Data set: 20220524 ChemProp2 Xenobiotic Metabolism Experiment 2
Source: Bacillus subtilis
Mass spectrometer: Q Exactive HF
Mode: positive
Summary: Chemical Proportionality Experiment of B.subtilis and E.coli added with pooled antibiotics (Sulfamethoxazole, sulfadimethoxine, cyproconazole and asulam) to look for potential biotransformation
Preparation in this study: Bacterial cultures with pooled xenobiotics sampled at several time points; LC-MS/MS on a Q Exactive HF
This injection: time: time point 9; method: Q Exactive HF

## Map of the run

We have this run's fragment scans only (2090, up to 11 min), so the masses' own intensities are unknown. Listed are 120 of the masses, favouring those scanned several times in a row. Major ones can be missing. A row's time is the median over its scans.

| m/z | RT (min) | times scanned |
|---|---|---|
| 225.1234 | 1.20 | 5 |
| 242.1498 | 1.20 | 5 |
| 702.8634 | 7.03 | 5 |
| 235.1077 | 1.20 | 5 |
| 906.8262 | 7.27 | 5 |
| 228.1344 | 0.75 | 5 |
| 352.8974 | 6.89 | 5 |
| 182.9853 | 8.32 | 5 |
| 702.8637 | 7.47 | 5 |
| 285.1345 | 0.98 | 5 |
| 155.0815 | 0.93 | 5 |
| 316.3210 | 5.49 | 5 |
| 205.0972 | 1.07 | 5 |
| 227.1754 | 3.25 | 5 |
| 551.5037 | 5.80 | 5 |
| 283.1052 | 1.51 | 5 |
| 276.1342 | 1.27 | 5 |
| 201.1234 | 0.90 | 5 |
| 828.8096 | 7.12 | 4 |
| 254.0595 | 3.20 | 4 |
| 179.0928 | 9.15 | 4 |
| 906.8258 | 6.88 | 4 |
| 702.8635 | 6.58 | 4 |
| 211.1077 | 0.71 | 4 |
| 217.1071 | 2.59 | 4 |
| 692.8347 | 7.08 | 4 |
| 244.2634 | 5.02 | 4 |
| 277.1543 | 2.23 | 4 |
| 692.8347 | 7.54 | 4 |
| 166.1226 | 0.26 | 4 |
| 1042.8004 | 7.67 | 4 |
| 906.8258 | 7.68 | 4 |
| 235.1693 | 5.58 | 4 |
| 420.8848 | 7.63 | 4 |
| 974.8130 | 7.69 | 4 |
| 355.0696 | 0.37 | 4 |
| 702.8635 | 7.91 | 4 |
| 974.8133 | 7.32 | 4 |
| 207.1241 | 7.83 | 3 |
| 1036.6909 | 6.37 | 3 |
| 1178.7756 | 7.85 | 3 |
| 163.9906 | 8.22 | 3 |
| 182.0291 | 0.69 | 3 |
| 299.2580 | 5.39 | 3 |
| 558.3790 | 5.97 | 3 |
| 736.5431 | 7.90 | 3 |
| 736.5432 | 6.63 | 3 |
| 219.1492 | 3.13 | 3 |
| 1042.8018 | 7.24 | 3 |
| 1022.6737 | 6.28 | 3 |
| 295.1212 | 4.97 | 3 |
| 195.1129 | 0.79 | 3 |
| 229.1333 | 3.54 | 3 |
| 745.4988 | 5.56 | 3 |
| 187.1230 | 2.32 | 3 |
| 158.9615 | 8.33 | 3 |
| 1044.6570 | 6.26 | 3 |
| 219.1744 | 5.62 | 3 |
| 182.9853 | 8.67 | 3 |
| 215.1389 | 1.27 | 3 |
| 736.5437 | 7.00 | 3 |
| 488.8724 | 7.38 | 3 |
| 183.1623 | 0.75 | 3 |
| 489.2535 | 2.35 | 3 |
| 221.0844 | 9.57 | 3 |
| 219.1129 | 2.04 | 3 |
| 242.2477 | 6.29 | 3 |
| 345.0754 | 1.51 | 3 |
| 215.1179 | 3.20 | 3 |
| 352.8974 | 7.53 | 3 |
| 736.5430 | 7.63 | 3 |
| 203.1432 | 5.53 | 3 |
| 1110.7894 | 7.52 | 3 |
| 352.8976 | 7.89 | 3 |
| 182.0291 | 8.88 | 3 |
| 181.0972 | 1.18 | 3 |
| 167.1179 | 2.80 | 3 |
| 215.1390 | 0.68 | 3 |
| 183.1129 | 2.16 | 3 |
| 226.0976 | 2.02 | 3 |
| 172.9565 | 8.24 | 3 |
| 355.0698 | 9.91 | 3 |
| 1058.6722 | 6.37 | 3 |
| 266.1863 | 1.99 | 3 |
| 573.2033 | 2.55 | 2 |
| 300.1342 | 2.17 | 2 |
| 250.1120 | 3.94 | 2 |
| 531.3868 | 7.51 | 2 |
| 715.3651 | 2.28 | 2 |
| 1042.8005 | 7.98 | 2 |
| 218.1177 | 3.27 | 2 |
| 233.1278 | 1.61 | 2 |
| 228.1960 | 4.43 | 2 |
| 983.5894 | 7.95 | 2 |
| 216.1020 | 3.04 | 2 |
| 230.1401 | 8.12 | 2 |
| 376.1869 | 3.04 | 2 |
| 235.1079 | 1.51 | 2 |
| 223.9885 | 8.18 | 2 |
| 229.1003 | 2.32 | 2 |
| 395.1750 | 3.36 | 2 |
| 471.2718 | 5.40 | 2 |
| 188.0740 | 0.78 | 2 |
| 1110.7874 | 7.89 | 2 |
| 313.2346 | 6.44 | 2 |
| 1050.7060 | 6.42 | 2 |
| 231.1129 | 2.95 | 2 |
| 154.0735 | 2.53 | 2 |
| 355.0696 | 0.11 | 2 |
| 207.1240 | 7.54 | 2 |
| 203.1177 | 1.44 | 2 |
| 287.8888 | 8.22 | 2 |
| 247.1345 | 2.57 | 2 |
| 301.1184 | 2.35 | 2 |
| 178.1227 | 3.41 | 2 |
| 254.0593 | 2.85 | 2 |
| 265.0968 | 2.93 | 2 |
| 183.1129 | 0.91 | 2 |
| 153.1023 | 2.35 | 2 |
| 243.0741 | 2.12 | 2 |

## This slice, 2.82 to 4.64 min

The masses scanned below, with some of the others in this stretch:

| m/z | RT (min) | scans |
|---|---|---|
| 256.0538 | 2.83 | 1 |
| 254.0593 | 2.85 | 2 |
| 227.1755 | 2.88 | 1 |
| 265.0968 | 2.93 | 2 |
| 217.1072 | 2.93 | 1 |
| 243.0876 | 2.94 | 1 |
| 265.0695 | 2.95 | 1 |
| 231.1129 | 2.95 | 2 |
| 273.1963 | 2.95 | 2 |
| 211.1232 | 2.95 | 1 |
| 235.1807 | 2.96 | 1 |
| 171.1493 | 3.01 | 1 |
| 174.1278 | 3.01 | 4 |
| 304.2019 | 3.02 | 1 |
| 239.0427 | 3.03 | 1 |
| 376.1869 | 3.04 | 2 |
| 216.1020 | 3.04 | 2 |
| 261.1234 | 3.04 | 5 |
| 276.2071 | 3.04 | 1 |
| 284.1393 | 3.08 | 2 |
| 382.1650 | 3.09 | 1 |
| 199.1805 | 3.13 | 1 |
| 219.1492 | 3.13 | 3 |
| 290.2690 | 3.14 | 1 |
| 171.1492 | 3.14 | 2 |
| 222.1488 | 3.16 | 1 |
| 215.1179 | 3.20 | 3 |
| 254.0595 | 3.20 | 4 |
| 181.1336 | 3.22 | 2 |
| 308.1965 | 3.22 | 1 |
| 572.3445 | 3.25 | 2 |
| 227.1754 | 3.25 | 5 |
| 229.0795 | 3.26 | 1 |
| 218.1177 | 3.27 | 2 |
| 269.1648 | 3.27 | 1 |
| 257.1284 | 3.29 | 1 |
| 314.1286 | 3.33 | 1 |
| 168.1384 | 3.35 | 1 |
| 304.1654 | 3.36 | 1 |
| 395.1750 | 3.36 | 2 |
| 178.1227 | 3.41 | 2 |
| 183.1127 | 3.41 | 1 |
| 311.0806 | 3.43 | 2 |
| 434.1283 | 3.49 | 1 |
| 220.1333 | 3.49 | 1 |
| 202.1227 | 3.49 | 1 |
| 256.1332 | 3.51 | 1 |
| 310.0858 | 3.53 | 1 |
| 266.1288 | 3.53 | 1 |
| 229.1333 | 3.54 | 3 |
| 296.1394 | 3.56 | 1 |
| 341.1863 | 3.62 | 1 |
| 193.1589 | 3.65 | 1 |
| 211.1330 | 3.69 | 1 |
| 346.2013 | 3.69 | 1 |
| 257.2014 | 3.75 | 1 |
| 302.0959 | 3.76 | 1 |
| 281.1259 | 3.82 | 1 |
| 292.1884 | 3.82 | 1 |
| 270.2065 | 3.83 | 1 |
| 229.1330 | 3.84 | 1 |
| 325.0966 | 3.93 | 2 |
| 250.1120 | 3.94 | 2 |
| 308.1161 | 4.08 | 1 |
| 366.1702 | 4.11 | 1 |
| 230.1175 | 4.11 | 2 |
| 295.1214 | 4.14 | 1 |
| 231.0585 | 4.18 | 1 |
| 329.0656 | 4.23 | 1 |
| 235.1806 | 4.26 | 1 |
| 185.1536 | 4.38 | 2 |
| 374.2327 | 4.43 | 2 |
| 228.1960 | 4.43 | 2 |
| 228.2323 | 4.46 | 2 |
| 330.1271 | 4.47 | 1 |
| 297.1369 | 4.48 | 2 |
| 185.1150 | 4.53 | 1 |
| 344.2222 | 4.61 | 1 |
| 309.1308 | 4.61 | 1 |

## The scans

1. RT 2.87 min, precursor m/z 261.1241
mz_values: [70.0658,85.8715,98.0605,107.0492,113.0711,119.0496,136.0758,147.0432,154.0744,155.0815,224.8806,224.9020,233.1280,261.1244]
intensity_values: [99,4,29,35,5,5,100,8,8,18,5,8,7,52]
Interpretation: [M+H]+ of cyclo(tyrosyl-prolyl) (C14H16N2O3); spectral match. O=C1C(Cc2ccc(O)cc2)N=C(O)C2CCCN12. Compound class: Organic acids and derivatives / Carboxylic acids and derivatives.
Assigned peaks: 261.1244 C14H17N2O3+ precursor; 233.1280 C13H17N2O2+ loss of CO; 155.0815 C7H11N2O2+; 136.0758 C8H10NO+ tyrosine immonium; 119.0496 C8H7O+; 113.0711 C5H9N2O+; 107.0492 C7H7O+ hydroxybenzyl; 98.0605 C5H8NO+; 70.0658 C4H8N+ pyrrolinium (proline/pyrrolidine immonium)

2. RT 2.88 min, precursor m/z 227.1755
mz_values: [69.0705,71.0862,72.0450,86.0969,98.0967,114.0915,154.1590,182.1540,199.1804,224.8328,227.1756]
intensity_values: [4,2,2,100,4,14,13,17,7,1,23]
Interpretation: Ion formula C12H23N2O2+; adduct and structure open. Estimated probability 1.00. Class: Carboxylic acids and derivatives.
Assigned peaks: 227.1756 C12H23N2O2+ precursor; 199.1804 C11H23N2O+ loss of CO; 182.1540 C11H20NO+ loss of CH3NO; 154.1590 C10H20N+ loss of C2H3NO2; 114.0915 C6H12NO+; 86.0969 C5H12N+; 69.0705 C5H9+

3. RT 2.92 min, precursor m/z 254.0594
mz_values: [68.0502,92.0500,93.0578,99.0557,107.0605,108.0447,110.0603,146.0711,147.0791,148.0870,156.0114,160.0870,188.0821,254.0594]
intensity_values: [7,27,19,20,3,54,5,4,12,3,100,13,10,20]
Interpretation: C10H12N3O3S+; most likely C10H11N3O3S as [M+H]+. No structure assigned. Estimated probability 1.00. Class: Benzene and substituted derivatives.
Assigned peaks: 254.0594 C10H12N3O3S+ precursor; 188.0821 C10H10N3O+ loss of H2O2S; 160.0870 C9H10N3+ loss of CH2O3S; 156.0114 C6H6NO2S+ loss of C4H6N2O; 147.0791 C8H9N3+•; 110.0603 C6H8NO+; 108.0447 C6H6NO+; 99.0557 C4H7N2O+; 93.0578 C6H7N+•; 92.0500 C6H6N+; 68.0502 C4H6N+

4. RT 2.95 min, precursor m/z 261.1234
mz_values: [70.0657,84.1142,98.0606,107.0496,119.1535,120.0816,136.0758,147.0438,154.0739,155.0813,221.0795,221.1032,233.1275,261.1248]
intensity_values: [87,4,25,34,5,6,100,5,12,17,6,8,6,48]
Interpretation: Putatively cyclo(tyrosyl-prolyl) (C14H16N2O3, [M+H]+): O=C1C(Cc2ccc(O)cc2)N=C(O)C2CCCN12. Compound class: Organic acids and derivatives > Carboxylic acids and derivatives.
Assigned peaks: 261.1248 C14H17N2O3+ precursor; 155.0813 C7H11N2O2+; 154.0739 C7H10N2O2+•; 147.0438 C9H7O2+; 136.0758 C8H10NO+ tyrosine immonium; 107.0496 C7H7O+ hydroxybenzyl; 98.0606 C5H8NO+; 70.0657 C4H8N+ pyrrolinium (proline/pyrrolidine immonium)

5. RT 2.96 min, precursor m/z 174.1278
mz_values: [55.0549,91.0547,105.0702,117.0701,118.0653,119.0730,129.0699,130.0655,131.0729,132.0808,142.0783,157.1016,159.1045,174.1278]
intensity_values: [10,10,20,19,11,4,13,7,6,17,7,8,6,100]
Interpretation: Ion formula C12H16N+; adduct and structure open. Estimated probability 1.00.
Assigned peaks: 174.1278 C12H16N+ precursor; 159.1045 C11H13N+•; 157.1016 C12H13+ loss of NH3; 142.0783 C11H10+•; 132.0808 C9H10N+ loss of C3H6; 131.0729 C9H9N+•; 130.0655 C9H8N+ loss of C3H8; 129.0699 C10H9+ loss of C2H7N; 118.0653 C8H8N+ loss of C4H8; 117.0701 C9H9+ loss of C3H7N; 105.0702 C8H9+ loss of C4H7N; 91.0547 C7H7+ loss of C5H9N; 55.0549 C4H7+

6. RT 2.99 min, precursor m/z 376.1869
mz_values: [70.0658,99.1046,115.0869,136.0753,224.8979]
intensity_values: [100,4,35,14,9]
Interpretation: C19H26N3O5+; most likely C19H25N3O5 as [M+H]+. No structure assigned. Estimated probability 0.97. Class: Carboxylic acids and derivatives.
Structure candidates for C19H25N3O5 [M+H]+, most likely first: 14% CC(C)C(=O)C(=O)NC(Cc1ccc(O)cc1)C(=O)N1CCCC1C(N)=O (in silico); 86% not listed
Assigned peaks: 136.0753 C8H10NO+; 115.0869 C5H11N2O+; 70.0658 C4H8N+

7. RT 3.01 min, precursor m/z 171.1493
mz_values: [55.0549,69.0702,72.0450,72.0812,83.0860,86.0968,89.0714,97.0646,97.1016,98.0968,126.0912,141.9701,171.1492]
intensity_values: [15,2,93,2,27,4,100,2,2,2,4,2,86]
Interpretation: C9H19N2O+; most likely C9H18N2O as [M+H]+. No structure assigned. Estimated probability 0.94.
Structure candidates for C9H18N2O [M+H]+, most likely first: 38% 3-Cyclohexyl-1,1-dimethylurea, CN(C)C(=O)NC1CCCCC1; 62% not listed
Assigned peaks: 171.1492 C9H19N2O+ precursor; 126.0912 C7H12NO+ loss of C2H7N; 89.0714 C3H9N2O+ loss of C6H10; 83.0860 C6H11+ loss of C3H8N2O; 72.0450 C3H6NO+ loss of C6H13N; 55.0549 C4H7+

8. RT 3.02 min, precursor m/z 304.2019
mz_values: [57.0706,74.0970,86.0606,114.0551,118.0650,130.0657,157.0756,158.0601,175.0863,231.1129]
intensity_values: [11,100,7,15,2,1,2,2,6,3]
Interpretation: Ranked ion formulas (unconfirmed): C17H26N3O2+, score 0.86. If right, neutral C17H25N3O2, [M+H]+. Under C17H26N3O2+: assigned ions: 175.0863 C10H11N2O+, 114.0551 C5H8NO2+, 86.0606 C4H8NO+, 74.0970 C4H12N+, 57.0706 C4H9+.

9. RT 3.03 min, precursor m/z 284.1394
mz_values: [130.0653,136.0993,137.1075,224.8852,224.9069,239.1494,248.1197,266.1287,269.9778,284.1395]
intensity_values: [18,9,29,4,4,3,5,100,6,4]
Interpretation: C16H18N3O2+; most likely C16H17N3O2 as [M+H]+. No structure assigned. Estimated probability 0.70.
Structure candidates for C16H17N3O2 [M+H]+, most likely first: 49% cyclo(L-Trp-L-Pro), O=C1NC(Cc2c[nH]c3ccccc23)C(=O)N2CCCC12; 3% Cc1nc(C)c(CC2(O)C(=O)Nc3ccccc32)nc1C (in silico); 48% not listed
Assigned peaks: 284.1395 C16H18N3O2+ precursor; 266.1287 C16H16N3O+ loss of H2O; 137.1075 C8H13N2+; 130.0653 C9H8N+

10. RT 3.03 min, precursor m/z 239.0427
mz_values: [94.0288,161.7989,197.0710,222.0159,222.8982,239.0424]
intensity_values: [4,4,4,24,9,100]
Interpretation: Losses from the precursor: NH3 to 222.0159. Fragments with one fitting formula: 94.0288 C5H4NO+.

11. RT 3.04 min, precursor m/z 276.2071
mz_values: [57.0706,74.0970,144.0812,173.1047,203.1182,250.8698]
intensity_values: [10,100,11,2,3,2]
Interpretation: C16H26N3O+; most likely C16H25N3O as [M+H]+. No structure assigned. Estimated probability 0.76. Class: Phenol ethers.
Assigned peaks: 144.0812 C10H10N+; 74.0970 C4H12N+; 57.0706 C4H9+

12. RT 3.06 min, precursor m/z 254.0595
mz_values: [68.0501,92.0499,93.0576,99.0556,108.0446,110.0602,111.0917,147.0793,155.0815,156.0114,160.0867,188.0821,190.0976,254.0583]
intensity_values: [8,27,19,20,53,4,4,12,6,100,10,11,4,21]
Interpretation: C10H12N3O3S+; most likely C10H11N3O3S as [M+H]+. No structure assigned. Estimated probability 1.00. Class: Benzene and substituted derivatives.
Assigned peaks: 254.0583 C10H12N3O3S+ precursor; 188.0821 C10H10N3O+ loss of H2O2S; 160.0867 C9H10N3+ loss of CH2O3S; 156.0114 C6H6NO2S+ loss of C4H6N2O; 155.0815 C7H11N2O2+ loss of C3HNOS; 147.0793 C8H9N3+•; 110.0602 C6H8NO+; 108.0446 C6H6NO+; 99.0556 C4H7N2O+; 93.0576 C6H7N+•; 92.0499 C6H6N+; 68.0501 C4H6N+

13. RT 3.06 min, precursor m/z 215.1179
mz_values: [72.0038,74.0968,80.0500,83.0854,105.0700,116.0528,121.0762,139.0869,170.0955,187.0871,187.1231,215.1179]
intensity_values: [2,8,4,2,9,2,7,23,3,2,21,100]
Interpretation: C13H15N2O+; most likely C13H14N2O as [M+H]+. No structure assigned. Estimated probability 0.90.
Structure candidates for C13H14N2O [M+H]+, most likely first: 15% 4-[(5,6-dimethylpyrazin-2-yl)methyl]phenol, Cc1ncc(Cc2ccc(O)cc2)nc1C; 4% Cc1cnc(C)c(Cc2ccc(O)cc2)n1 (in silico); 81% not listed
Assigned peaks: 215.1179 C13H15N2O+ precursor; 187.1231 C12H15N2+ loss of CO; 187.0871 C11H11N2O+ loss of C2H4; 139.0869 C7H11N2O+ loss of C6H4; 121.0762 C7H9N2+ loss of C6H6O; 105.0700 C8H9+; 83.0854 C6H11+; 80.0500 C5H6N+

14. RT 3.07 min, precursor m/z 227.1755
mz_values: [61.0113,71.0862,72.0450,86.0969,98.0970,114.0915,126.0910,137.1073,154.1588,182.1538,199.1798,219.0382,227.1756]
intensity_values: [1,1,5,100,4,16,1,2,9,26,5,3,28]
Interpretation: Ion formula C12H23N2O2+; adduct and structure open. Estimated probability 1.00. Class: Carboxylic acids and derivatives.
Assigned peaks: 227.1756 C12H23N2O2+ precursor; 199.1798 C11H23N2O+ loss of CO; 182.1538 C11H20NO+ loss of CH3NO; 154.1588 C10H20N+ loss of C2H3NO2; 114.0915 C6H12NO+; 86.0969 C5H12N+; 72.0450 C3H6NO+

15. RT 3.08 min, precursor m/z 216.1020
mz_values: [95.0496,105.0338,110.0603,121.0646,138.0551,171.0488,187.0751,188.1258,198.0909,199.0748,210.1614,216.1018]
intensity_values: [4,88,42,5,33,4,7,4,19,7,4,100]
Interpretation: C13H14NO2+; most likely C13H13NO2 as [M+H]+. No structure assigned. Estimated probability 0.96.
Structure candidates for C13H13NO2 [M+H]+, most likely first: 50% 5-phenacyl-2,3-dihydro-1H-pyridin-6-one, O=C1NCCC=C1CC(=O)c1ccccc1; 6% 3-benzoyl-1-ethenylpyrrolidin-2-one, C=CN1CCC(C(=O)c2ccccc2)C1=O; 44% not listed
Assigned peaks: 216.1018 C13H14NO2+ precursor; 199.0748 C13H11O2+ loss of NH3; 198.0909 C13H12NO+ loss of H2O; 187.0751 C12H11O2+ loss of CH3N; 138.0551 C7H8NO2+ loss of C6H6; 121.0646 C8H9O+ loss of C5H5NO; 110.0603 C6H8NO+; 105.0338 C7H5O+; 95.0496 C6H7O+

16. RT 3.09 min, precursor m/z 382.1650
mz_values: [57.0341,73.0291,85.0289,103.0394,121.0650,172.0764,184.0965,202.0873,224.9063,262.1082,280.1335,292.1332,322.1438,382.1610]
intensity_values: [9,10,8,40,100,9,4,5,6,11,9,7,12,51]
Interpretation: Losses from the precursor: C2H4O2 to 322.1438. Ranked ion formulas (unconfirmed): C22H24NO5+, score 0.89. If right, neutral C22H23NO5, [M+H]+. Under C22H24NO5+: fragment formulas: 322.1438 C20H20NO3+, 292.1332 C19H18NO2+, 280.1335 C18H18NO2+, 262.1082 C14H16NO4+, 202.0873 C12H12NO2+, 184.0965 C9H14NO3+, 172.0764 C11H10NO+, 121.0650 C8H9O+, 103.0394 C4H7O3+, 85.0289 C4H5O2+, 73.0291 C3H5O2+, 57.0341 C3H5O+.

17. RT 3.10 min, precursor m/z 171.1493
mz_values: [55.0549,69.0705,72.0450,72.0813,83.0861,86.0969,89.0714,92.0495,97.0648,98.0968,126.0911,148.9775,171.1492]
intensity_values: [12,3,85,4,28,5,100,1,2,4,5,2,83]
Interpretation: C9H19N2O+; most likely C9H18N2O as [M+H]+. No structure assigned. Estimated probability 0.94.
Structure candidates for C9H18N2O [M+H]+, most likely first: 38% 3-Cyclohexyl-1,1-dimethylurea, CN(C)C(=O)NC1CCCCC1; 62% not listed
Assigned peaks: 171.1492 C9H19N2O+ precursor; 126.0911 C7H12NO+ loss of C2H7N; 98.0968 C6H12N+ loss of C3H7NO; 89.0714 C3H9N2O+ loss of C6H10; 86.0969 C5H12N+ loss of C4H7NO; 83.0861 C6H11+ loss of C3H8N2O; 72.0450 C3H6NO+ loss of C6H13N; 55.0549 C4H7+

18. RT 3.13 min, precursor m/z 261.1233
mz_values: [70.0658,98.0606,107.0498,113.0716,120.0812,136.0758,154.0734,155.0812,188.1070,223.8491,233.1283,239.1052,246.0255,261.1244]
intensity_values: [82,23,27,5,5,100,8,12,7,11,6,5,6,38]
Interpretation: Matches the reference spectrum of cyclo(tyrosyl-prolyl). Formula C14H16N2O3, ion [M+H]+, structure OC1=NC(Cc2ccc(O)cc2)C(=O)N2CCCC12. Class: Carboxylic acids and derivatives.
Assigned peaks: 261.1244 C14H17N2O3+ precursor; 233.1283 C13H17N2O2+ loss of CO; 188.1070 C12H14NO+ loss of C2H3NO2; 155.0812 C7H11N2O2+; 136.0758 C8H10NO+ tyrosine immonium; 113.0716 C5H9N2O+; 107.0498 C7H7O+ hydroxybenzyl; 98.0606 C5H8NO+; 70.0658 C4H8N+ pyrrolinium (proline/pyrrolidine immonium)

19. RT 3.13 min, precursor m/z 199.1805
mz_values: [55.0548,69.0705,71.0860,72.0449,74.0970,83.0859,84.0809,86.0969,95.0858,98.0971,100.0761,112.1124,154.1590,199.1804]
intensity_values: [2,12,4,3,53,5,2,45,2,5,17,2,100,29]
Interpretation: Ion formula C11H23N2O+; adduct and structure open. May be an in-source fragment. Estimated probability 0.98.
Assigned peaks: 199.1804 C11H23N2O+ precursor; 154.1590 C10H20N+ loss of CH3NO; 100.0761 C5H10NO+ loss of C6H13N; 98.0971 C6H12N+; 86.0969 C5H12N+; 83.0859 C6H11+; 74.0970 C4H12N+; 71.0860 C5H11+; 69.0705 C5H9+

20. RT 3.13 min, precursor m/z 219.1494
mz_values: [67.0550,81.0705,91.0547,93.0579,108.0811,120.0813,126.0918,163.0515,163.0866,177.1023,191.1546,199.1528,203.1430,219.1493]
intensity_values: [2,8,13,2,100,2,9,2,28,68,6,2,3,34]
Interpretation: Ion formula C13H19N2O+; adduct and structure open. Estimated probability 0.96.
Assigned peaks: 219.1493 C13H19N2O+ precursor; 191.1546 C12H19N2+ loss of CO; 177.1023 C10H13N2O+ loss of C3H6; 163.0866 C9H11N2O+ loss of C4H8; 126.0918 C7H12NO+ loss of C6H7N; 108.0811 C7H10N+; 91.0547 C7H7+; 81.0705 C6H9+

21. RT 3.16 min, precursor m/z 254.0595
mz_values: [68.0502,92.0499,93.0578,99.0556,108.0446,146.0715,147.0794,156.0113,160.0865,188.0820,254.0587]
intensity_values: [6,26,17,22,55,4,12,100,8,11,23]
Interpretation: C10H12N3O3S+; most likely C10H11N3O3S as [M+H]+. No structure assigned. Estimated probability 1.00. Class: Benzene and substituted derivatives.
Assigned peaks: 254.0587 C10H12N3O3S+ precursor; 188.0820 C10H10N3O+ loss of H2O2S; 160.0865 C9H10N3+ loss of CH2O3S; 156.0113 C6H6NO2S+ loss of C4H6N2O; 147.0794 C8H9N3+•; 108.0446 C6H6NO+; 99.0556 C4H7N2O+; 93.0578 C6H7N+•; 92.0499 C6H6N+; 68.0502 C4H6N+

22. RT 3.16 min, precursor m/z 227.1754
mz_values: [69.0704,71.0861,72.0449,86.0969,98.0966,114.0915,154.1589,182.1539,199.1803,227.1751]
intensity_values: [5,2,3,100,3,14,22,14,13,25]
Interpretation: Ion formula C12H23N2O2+; adduct and structure open. Estimated probability 1.00. Class: Carboxylic acids and derivatives.
Assigned peaks: 227.1751 C12H23N2O2+ precursor; 199.1803 C11H23N2O+ loss of CO; 182.1539 C11H20NO+ loss of CH3NO; 154.1589 C10H20N+ loss of C2H3NO2; 114.0915 C6H12NO+; 86.0969 C5H12N+; 69.0704 C5H9+

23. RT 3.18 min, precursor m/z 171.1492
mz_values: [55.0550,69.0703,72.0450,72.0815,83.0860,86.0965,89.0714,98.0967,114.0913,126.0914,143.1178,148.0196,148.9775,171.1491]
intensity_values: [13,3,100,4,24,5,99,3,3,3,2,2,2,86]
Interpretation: C9H19N2O+; most likely C9H18N2O as [M+H]+. No structure assigned. Estimated probability 0.94.
Structure candidates for C9H18N2O [M+H]+, most likely first: 38% 3-Cyclohexyl-1,1-dimethylurea, CN(C)C(=O)NC1CCCCC1; 62% not listed
Assigned peaks: 171.1491 C9H19N2O+ precursor; 89.0714 C3H9N2O+ loss of C6H10; 86.0965 C5H12N+ loss of C4H7NO; 83.0860 C6H11+ loss of C3H8N2O; 72.0815 C4H10N+ loss of C5H9NO; 72.0450 C3H6NO+ loss of C6H13N; 55.0550 C4H7+

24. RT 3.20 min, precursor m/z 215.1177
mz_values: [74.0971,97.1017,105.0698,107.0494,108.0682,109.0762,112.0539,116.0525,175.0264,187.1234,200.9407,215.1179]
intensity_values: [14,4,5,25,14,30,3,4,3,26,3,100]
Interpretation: C13H15N2O+; most likely C13H14N2O as [M+H]+. No structure assigned. Estimated probability 0.92.
Structure candidates for C13H14N2O [M+H]+, most likely first: 21% 2-[(4-aminoanilino)methyl]phenol, Nc1ccc(NCc2ccccc2O)cc1; 4% 4-[(4-aminoanilino)methyl]phenol, Nc1ccc(NCc2ccc(O)cc2)cc1; 75% not listed
Assigned peaks: 215.1179 C13H15N2O+ precursor; 187.1234 C12H15N2+ loss of CO; 109.0762 C6H9N2+; 108.0682 C6H8N2+•; 107.0494 C7H7O+; 105.0698 C8H9+

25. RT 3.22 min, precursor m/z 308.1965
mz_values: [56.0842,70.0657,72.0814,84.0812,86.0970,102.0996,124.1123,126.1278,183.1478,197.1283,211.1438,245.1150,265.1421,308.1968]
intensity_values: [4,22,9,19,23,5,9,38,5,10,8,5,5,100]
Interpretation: C16H26N3O3+; most likely C16H25N3O3 as [M+H]+. No structure assigned. Estimated probability 0.73.
Structure candidates for C16H25N3O3 [M+H]+, most likely first: 13% CC(C)C1C(=O)N2CCCC2C(=O)N2CCCC2C(=O)N1C (in silico); 87% not listed
Assigned peaks: 308.1968 C16H26N3O3+ precursor; 265.1421 C13H19N3O3+•; 211.1438 C11H19N2O2+ loss of C5H7NO; 197.1283 C10H17N2O2+; 126.1278 C8H16N+; 124.1123 C8H14N+; 86.0970 C5H12N+; 84.0812 C5H10N+; 72.0814 C4H10N+; 70.0657 C4H8N+

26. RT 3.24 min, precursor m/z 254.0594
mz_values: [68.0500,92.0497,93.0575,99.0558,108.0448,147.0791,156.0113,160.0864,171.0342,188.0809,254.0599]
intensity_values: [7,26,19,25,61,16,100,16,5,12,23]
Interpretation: C10H12N3O3S+; most likely C10H11N3O3S as [M+H]+. No structure assigned. Estimated probability 1.00. Class: Benzene and substituted derivatives.
Assigned peaks: 254.0599 C10H12N3O3S+ precursor; 160.0864 C9H10N3+ loss of CH2O3S; 156.0113 C6H6NO2S+ loss of C4H6N2O; 147.0791 C8H9N3+•; 108.0448 C6H6NO+; 99.0558 C4H7N2O+; 93.0575 C6H7N+•; 92.0497 C6H6N+; 68.0500 C4H6N+

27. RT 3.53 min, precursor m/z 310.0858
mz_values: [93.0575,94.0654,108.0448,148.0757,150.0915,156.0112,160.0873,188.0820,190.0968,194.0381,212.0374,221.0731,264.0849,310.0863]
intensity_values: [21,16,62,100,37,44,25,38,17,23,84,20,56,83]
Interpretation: Tentatively CCC(=O)Nc1ccc(S(=O)(=O)Nc2cc(C)on2)cc1 (C13H15N3O4S, [M+H]+). Estimated probability 0.69. Class: Benzene and substituted derivatives.
Structure candidates for C13H15N3O4S [M+H]+, most likely first: 69% CCC(=O)Nc1ccc(S(=O)(=O)Nc2cc(C)on2)cc1; 31% not listed
Assigned peaks: 310.0863 C13H16N3O4S+ precursor; 212.0374 C9H10NO3S+ loss of C4H6N2O; 194.0381 C8H8N3OS+; 190.0968 C10H12N3O+; 188.0820 C10H10N3O+; 160.0873 C9H10N3+; 156.0112 C6H6NO2S+; 150.0915 C9H12NO+; 148.0757 C9H10NO+; 108.0448 C6H6NO+; 94.0654 C6H8N+; 93.0575 C6H7N+•

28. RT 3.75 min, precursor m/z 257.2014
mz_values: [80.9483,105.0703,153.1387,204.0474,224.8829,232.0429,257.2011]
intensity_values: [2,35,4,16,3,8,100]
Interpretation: C17H25N2+; most likely C17H24N2 as [M+H]+. No structure assigned. This scan alone may not settle the call. Estimated probability 0.72.
Assigned peaks: 257.2011 C17H25N2+ precursor; 153.1387 C9H17N2+; 105.0703 C8H9+

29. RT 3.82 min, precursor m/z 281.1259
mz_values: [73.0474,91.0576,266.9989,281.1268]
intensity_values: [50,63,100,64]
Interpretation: Reads as siloxane background ion. Estimated probability 0.95.

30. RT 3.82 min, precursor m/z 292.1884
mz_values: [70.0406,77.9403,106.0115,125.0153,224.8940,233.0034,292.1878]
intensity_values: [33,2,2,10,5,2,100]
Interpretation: C15H27NNaO3+; most likely C15H27NO3 as [M+Na]+. No structure assigned. This ion alone may not settle the call. Estimated probability 0.80.

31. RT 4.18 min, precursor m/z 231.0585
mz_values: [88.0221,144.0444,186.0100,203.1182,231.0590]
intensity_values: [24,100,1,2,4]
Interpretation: Tentatively 3-(4,5-dihydro-1,3-thiazole-2-carbonyl)-1H-indole, O=C(C1=NCCS1)c1c[nH]c2ccccc12 (C12H10N2OS, [M+H]+). Estimated probability 0.55. Class: Indoles and derivatives.
Structure candidates for C12H10N2OS [M+H]+, most likely first: 55% 3-(4,5-dihydro-1,3-thiazole-2-carbonyl)-1H-indole, O=C(C1=NCCS1)c1c[nH]c2ccccc12; 45% not listed
Assigned peaks: 231.0590 C12H11N2OS+ precursor; 144.0444 C9H6NO+ loss of C3H5NS; 88.0221 C3H6NS+

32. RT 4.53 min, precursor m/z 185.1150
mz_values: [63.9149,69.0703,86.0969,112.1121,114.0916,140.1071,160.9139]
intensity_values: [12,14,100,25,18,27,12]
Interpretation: Fragments with one fitting formula: 140.1071 C8H14NO+, 114.0916 C6H12NO+, 112.1121 C7H14N+.

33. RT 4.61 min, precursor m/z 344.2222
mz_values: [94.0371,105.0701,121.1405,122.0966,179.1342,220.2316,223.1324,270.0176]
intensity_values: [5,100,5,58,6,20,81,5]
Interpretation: C21H30NO3+; most likely C21H29NO3 as [M+H]+. No structure assigned. Estimated probability 0.83.
Assigned peaks: 223.1324 C13H19O3+; 122.0966 C8H12N+; 105.0701 C8H9+

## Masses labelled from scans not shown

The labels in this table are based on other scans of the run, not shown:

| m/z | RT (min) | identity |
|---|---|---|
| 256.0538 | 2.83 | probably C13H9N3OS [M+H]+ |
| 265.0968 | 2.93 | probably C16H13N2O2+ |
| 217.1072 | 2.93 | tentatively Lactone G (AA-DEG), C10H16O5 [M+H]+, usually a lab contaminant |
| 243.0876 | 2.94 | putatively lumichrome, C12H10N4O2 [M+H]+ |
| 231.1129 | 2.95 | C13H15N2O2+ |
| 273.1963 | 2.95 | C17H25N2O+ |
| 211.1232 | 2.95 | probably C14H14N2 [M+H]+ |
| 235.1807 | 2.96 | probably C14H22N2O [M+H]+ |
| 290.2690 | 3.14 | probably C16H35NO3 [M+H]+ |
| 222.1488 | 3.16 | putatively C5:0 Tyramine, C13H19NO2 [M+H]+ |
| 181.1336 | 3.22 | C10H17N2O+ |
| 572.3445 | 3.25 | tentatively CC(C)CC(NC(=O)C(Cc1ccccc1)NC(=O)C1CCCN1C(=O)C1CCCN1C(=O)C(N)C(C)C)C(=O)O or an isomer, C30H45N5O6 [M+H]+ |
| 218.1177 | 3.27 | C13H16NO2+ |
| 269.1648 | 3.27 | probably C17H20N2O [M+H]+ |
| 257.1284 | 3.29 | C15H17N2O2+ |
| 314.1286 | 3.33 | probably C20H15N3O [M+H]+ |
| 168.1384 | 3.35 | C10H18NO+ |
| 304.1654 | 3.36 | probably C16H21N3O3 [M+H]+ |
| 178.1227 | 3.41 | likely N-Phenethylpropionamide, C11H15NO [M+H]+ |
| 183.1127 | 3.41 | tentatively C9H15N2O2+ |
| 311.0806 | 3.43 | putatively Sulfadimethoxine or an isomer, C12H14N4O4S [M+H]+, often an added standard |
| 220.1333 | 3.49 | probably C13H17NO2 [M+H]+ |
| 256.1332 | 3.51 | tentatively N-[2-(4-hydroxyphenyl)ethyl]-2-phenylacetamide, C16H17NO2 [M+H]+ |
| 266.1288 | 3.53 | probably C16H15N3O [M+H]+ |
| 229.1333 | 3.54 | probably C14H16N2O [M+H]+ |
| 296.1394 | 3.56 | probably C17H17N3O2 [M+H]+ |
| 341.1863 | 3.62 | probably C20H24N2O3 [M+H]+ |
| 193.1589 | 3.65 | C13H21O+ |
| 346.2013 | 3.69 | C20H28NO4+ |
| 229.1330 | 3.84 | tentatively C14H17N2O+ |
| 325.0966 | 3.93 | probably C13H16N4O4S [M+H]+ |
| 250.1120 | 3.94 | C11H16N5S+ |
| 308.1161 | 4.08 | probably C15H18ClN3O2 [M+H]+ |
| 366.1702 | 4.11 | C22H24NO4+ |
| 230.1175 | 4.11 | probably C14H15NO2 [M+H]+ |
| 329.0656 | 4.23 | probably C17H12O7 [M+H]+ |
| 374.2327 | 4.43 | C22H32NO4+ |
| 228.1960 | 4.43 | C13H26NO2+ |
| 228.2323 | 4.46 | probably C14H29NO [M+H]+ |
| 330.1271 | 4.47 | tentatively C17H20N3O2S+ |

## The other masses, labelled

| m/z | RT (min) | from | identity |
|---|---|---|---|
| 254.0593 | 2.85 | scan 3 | probably C10H11N3O3S [M+H]+ |
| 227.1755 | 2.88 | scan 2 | C12H23N2O2+ |
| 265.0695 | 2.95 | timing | probably [M+Na]+ of the molecule that gives 243.0876 (putatively lumichrome) |
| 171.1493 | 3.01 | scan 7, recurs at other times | probably C9H18N2O [M+H]+ (perhaps background, or a peak's tail) |
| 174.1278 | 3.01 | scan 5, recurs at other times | C12H16N+ (perhaps background, or a peak's tail) |
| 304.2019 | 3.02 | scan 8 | unassigned |
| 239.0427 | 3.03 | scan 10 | unassigned |
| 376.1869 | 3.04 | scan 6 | probably C19H25N3O5 [M+H]+ |
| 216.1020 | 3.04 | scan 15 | probably C13H13NO2 [M+H]+ |
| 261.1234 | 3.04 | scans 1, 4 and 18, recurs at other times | putatively cyclo(tyrosyl-prolyl), C14H16N2O3 [M+H]+ (perhaps background, or a peak's tail) |
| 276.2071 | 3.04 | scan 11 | probably C16H25N3O [M+H]+ |
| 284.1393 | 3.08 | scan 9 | probably C16H17N3O2 [M+H]+ |
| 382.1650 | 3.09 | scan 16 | unassigned |
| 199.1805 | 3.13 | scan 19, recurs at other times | C11H23N2O+ (perhaps background, or a peak's tail) |
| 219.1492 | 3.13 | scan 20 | C13H19N2O+ |
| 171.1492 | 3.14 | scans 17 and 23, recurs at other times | probably C9H18N2O [M+H]+ (perhaps background, or a peak's tail) |
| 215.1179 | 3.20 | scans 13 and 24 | probably C13H14N2O [M+H]+ |
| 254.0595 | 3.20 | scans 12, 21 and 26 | probably C10H11N3O3S [M+H]+ |
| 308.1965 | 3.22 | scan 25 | probably C16H25N3O3 [M+H]+ |
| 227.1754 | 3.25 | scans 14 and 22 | C12H23N2O2+ |
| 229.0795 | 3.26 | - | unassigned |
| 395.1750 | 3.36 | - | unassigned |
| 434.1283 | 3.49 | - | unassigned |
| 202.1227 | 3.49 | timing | probably [M+H-H2O]+ of the molecule that gives 220.1333 (C13H17NO2) |
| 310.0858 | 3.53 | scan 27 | tentatively CCC(=O)Nc1ccc(S(=O)(=O)Nc2cc(C)on2)cc1, C13H15N3O4S [M+H]+ |
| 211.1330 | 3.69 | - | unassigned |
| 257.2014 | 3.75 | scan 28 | probably C17H24N2 [M+H]+ |
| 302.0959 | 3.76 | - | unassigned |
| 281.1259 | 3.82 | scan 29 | probably a siloxane background ion |
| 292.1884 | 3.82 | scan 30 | probably C15H27NO3 [M+Na]+ |
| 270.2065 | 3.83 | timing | probably [M+H]+ of the molecule that gives 292.1884 (C15H27NO3) |
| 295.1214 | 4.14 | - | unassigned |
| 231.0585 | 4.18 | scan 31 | tentatively 3-(4,5-dihydro-1,3-thiazole-2-carbonyl)-1H-indole, C12H10N2OS [M+H]+ |
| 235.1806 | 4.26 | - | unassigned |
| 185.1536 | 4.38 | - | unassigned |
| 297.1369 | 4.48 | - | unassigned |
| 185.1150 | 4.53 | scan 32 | unassigned |
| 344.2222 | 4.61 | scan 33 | probably C21H29NO3 [M+H]+ |
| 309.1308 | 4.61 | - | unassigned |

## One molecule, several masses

- At 2.94 min, 2 masses probably come from one molecule, putatively lumichrome (C12H10N4O2): 243.0876 [M+H]+ and 265.0695 [M+Na]+.
- At 3.49 min, 2 masses probably come from one molecule, C13H17NO2: 220.1333 [M+H]+ and 202.1227 [M+H-H2O]+.
- At 3.82 min, 2 masses probably come from one molecule, C15H27NO3: 292.1884 [M+Na]+ and 270.2065 [M+H]+.